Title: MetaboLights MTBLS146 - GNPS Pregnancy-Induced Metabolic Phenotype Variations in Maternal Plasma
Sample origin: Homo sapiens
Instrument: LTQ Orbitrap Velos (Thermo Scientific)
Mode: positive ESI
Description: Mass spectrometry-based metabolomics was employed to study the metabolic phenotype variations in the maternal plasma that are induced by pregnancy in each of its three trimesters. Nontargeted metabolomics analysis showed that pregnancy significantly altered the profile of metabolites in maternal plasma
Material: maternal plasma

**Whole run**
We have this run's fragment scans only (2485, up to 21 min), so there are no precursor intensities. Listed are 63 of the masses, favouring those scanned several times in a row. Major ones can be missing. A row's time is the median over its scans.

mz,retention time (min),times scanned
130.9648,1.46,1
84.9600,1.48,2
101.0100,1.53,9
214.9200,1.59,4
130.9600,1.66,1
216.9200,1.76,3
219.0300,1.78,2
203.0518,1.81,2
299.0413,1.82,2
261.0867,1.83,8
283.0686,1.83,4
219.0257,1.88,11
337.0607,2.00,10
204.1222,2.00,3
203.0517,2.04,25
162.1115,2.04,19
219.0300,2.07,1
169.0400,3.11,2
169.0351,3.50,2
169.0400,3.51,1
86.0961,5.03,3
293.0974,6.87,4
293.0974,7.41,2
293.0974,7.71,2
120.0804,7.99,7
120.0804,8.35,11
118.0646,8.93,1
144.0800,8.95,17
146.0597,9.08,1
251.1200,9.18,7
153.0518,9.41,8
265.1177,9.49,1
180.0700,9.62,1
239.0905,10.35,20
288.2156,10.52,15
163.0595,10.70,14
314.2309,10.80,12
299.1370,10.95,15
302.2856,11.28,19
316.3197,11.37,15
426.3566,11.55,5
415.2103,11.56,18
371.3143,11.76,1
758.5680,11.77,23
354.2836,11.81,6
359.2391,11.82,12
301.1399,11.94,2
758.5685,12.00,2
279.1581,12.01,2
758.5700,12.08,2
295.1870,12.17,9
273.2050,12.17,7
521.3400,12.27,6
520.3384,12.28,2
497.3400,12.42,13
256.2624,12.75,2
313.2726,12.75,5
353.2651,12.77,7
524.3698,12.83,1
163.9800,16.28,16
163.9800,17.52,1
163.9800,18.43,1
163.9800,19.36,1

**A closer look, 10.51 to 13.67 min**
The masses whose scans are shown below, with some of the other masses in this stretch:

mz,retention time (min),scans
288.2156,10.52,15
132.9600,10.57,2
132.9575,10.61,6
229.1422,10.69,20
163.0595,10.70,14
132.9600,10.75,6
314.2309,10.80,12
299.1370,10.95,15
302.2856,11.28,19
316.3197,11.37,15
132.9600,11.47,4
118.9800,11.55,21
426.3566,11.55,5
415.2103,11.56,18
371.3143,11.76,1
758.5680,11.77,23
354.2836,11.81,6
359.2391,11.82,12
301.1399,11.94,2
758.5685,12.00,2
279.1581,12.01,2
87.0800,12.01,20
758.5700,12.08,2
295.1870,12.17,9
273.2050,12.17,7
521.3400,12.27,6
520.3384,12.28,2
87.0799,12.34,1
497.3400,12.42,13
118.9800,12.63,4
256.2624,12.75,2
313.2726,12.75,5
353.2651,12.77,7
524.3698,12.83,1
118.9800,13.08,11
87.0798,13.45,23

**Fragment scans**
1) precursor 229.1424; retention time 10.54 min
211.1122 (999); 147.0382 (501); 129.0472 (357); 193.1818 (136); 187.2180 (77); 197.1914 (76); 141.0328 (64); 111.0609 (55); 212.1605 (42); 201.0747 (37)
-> Best ion formula, uncertain: C12H21O4+. This scan alone may not settle the call. Much of the strong signal is not assigned to this ion.

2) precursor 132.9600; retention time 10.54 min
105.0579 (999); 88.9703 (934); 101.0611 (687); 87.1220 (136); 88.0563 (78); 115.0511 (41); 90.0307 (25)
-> Reads as inorganic or metal-containing ion. This scan alone may not settle the call.

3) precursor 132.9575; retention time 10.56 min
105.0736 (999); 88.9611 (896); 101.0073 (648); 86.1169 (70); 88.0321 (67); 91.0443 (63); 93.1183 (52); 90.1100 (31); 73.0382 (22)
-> Reads as inorganic or metal-containing ion. This scan alone may not settle the call.

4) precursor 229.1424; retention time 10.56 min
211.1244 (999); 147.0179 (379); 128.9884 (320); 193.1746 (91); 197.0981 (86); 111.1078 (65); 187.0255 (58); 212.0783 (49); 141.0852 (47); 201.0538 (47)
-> Best ion formula, uncertain: C12H21O4+. This scan alone may not settle the call. Much of the strong signal is not assigned to this ion.

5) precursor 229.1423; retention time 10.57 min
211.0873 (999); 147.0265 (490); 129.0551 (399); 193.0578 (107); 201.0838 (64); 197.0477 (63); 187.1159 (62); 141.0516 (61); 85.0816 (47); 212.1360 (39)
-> Best ion formula, uncertain: C12H21O4+. This scan alone may not settle the call. Much of the strong signal is not assigned to this ion.

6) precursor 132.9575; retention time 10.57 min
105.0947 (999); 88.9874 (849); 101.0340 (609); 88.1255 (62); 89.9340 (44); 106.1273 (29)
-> Reads as inorganic or metal-containing ion. This scan alone may not settle the call.

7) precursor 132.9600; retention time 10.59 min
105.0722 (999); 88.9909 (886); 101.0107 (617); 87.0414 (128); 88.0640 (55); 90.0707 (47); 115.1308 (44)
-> Reads as inorganic or metal-containing ion. This scan alone may not settle the call.

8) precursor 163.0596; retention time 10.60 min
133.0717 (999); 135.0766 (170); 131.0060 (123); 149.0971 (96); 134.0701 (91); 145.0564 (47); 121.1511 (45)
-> Best ion formula, uncertain: C6H11O5+. This scan alone may not settle the call. Much of the strong signal is not assigned to this ion.

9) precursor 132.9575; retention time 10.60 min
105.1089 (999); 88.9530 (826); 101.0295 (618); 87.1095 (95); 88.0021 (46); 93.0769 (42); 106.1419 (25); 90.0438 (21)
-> Reads as inorganic or metal-containing ion. This scan alone may not settle the call.

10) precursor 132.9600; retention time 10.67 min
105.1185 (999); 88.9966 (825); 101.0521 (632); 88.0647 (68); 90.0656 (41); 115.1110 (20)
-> Reads as inorganic or metal-containing ion. This scan alone may not settle the call.

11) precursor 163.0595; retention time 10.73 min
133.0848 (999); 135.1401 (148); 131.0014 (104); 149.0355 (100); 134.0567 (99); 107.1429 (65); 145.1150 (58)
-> Best ion formula, uncertain: C6H11O5+. This scan alone may not settle the call. Much of the strong signal is not assigned to this ion.

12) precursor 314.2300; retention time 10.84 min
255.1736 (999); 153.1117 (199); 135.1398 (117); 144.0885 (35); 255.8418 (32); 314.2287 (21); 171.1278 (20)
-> Best ion formula, uncertain: C17H32NO4+. This scan alone may not settle the call. Much of the strong signal is not assigned to this ion.

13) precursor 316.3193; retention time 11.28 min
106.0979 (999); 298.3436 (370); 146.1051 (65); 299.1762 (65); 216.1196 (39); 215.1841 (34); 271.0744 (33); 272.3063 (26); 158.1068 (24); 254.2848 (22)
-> Best ion formula, uncertain: C19H42NO2+. This scan alone may not settle the call. Much of the strong signal is not assigned to this ion.

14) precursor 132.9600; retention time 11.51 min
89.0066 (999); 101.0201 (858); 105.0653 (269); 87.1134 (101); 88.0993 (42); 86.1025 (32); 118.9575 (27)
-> Reads as inorganic or metal-containing ion. This scan alone may not settle the call.

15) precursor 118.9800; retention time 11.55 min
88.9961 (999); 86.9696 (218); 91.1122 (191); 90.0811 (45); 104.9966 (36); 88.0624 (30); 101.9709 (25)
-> Reads as inorganic or metal-containing ion. This scan alone may not settle the call.

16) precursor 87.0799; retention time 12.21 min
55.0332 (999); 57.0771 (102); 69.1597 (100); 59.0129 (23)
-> Best ion formula, uncertain: C5H11O+. This scan alone may not settle the call. Much of the strong signal is not assigned to this ion.

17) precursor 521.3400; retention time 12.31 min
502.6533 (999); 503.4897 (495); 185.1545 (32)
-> Best ion formula, uncertain: C26H51NO7P+. The selected precursor is its M+1 isotope peak.

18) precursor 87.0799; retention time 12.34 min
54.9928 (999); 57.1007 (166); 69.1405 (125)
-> Best ion formula, uncertain: C5H11O+. This scan alone may not settle the call. Much of the strong signal is not assigned to this ion.

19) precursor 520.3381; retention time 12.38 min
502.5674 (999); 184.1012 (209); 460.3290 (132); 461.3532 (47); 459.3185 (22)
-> Best ion formula, uncertain: C26H51NO7P+. This scan alone may not settle the call. Much of the strong signal is not assigned to this ion.

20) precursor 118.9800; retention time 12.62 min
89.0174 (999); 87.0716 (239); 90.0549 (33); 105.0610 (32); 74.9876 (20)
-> Reads as inorganic or metal-containing ion. This scan alone may not settle the call.

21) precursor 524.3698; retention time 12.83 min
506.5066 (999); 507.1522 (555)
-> Best ion formula, uncertain: C26H55NO7P+. This scan alone may not settle the call. Much of the strong signal is not assigned to this ion.

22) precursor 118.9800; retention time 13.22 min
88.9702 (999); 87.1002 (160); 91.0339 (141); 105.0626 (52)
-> Reads as inorganic or metal-containing ion. This scan alone may not settle the call.

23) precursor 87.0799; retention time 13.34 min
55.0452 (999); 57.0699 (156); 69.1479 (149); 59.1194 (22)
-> Ion formula C5H11O+; adduct and structure open. This scan alone may not settle the call. Much of the strong signal is not assigned to this ion.

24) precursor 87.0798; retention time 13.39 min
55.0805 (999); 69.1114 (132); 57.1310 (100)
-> Best ion formula, uncertain: C5H11O+. This scan alone may not settle the call. Much of the strong signal is not assigned to this ion.

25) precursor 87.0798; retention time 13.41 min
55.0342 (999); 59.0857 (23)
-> Best ion formula, uncertain: C5H11O+. This scan alone may not settle the call. Much of the strong signal is not assigned to this ion.

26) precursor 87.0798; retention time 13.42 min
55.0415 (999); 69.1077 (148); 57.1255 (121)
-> Best ion formula, uncertain: C5H11O+. This scan alone may not settle the call. Much of the strong signal is not assigned to this ion.

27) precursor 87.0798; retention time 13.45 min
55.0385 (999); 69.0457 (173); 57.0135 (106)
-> Best ion formula, uncertain: C5H11O+. This scan alone may not settle the call. Much of the strong signal is not assigned to this ion.

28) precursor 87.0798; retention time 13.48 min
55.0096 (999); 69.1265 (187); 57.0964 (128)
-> Best ion formula, uncertain: C5H11O+. This scan alone may not settle the call. Much of the strong signal is not assigned to this ion.

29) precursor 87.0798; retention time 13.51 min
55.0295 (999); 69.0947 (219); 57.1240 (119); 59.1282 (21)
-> Best ion formula, uncertain: C5H11O+. This scan alone may not settle the call. Much of the strong signal is not assigned to this ion.

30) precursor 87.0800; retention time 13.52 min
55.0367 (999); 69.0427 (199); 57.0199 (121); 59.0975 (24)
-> Ion formula C5H11O+; adduct and structure open. This scan alone may not settle the call. Much of the strong signal is not assigned to this ion.

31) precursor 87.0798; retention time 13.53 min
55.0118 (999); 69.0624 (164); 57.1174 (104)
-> Best ion formula, uncertain: C5H11O+. This scan alone may not settle the call. Much of the strong signal is not assigned to this ion.

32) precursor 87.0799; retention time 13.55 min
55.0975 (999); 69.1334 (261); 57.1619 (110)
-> Ion formula C5H11O+; adduct and structure open. This scan alone may not settle the call. Much of the strong signal is not assigned to this ion.

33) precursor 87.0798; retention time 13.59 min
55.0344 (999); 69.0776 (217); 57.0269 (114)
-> Best ion formula, uncertain: C5H11O+. This scan alone may not settle the call. Much of the strong signal is not assigned to this ion.

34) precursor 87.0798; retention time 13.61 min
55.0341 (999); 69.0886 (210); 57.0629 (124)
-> Best ion formula, uncertain: C5H11O+. This scan alone may not settle the call. Much of the strong signal is not assigned to this ion.

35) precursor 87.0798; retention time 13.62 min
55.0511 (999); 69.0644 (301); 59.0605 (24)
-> Best ion formula, uncertain: C5H11O+. This scan alone may not settle the call. Much of the strong signal is not assigned to this ion.

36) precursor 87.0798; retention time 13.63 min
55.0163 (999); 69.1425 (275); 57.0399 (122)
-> Best ion formula, uncertain: C5H11O+. This scan alone may not settle the call. Much of the strong signal is not assigned to this ion.

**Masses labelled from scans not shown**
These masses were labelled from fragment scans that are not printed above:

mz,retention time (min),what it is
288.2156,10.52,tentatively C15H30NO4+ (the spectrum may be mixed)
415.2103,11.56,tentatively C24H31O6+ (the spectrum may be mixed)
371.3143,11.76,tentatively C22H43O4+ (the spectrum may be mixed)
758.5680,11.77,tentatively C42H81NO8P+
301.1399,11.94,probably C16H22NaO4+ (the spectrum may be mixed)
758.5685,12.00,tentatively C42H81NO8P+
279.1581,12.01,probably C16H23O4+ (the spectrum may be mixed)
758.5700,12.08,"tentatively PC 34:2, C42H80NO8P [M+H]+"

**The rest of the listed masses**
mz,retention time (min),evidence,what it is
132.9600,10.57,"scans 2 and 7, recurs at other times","probably an inorganic or metal-containing ion (perhaps background, or a peak's tail)"
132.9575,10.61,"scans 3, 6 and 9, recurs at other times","probably an inorganic or metal-containing ion (perhaps background, or a peak's tail)"
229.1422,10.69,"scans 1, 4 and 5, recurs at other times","tentatively C12H21O4+ (the spectrum may be mixed) (perhaps background, or a peak's tail)"
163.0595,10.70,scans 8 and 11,tentatively C6H11O5+ (the spectrum may be mixed)
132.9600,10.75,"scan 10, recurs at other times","probably an inorganic or metal-containing ion (perhaps background, or a peak's tail)"
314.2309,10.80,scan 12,tentatively C17H32NO4+ (the spectrum may be mixed)
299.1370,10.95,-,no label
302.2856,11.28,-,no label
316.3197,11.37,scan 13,tentatively C19H42NO2+ (the spectrum may be mixed)
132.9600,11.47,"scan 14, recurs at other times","probably an inorganic or metal-containing ion (perhaps background, or a peak's tail)"
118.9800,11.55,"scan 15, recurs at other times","probably an inorganic or metal-containing ion (perhaps background, or a peak's tail)"
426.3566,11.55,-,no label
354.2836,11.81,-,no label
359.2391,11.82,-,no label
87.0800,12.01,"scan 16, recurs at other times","tentatively C5H11O+ (the spectrum may be mixed) (perhaps background, or a peak's tail)"
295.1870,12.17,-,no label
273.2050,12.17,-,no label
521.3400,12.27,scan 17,perhaps an isotope peak of C26H51NO7P+
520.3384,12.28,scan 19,tentatively C26H51NO7P+ (the spectrum may be mixed)
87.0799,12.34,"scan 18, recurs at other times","tentatively C5H11O+ (the spectrum may be mixed) (perhaps background, or a peak's tail)"
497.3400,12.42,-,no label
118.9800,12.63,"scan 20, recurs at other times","probably an inorganic or metal-containing ion (perhaps background, or a peak's tail)"
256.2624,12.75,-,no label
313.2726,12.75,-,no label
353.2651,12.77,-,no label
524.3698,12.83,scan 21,tentatively C26H55NO7P+ (the spectrum may be mixed)
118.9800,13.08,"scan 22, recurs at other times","probably an inorganic or metal-containing ion (perhaps background, or a peak's tail)"
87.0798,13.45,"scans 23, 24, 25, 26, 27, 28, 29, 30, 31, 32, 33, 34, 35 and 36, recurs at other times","probably C5H11O+ (the spectrum may be mixed) (perhaps background, or a peak's tail)"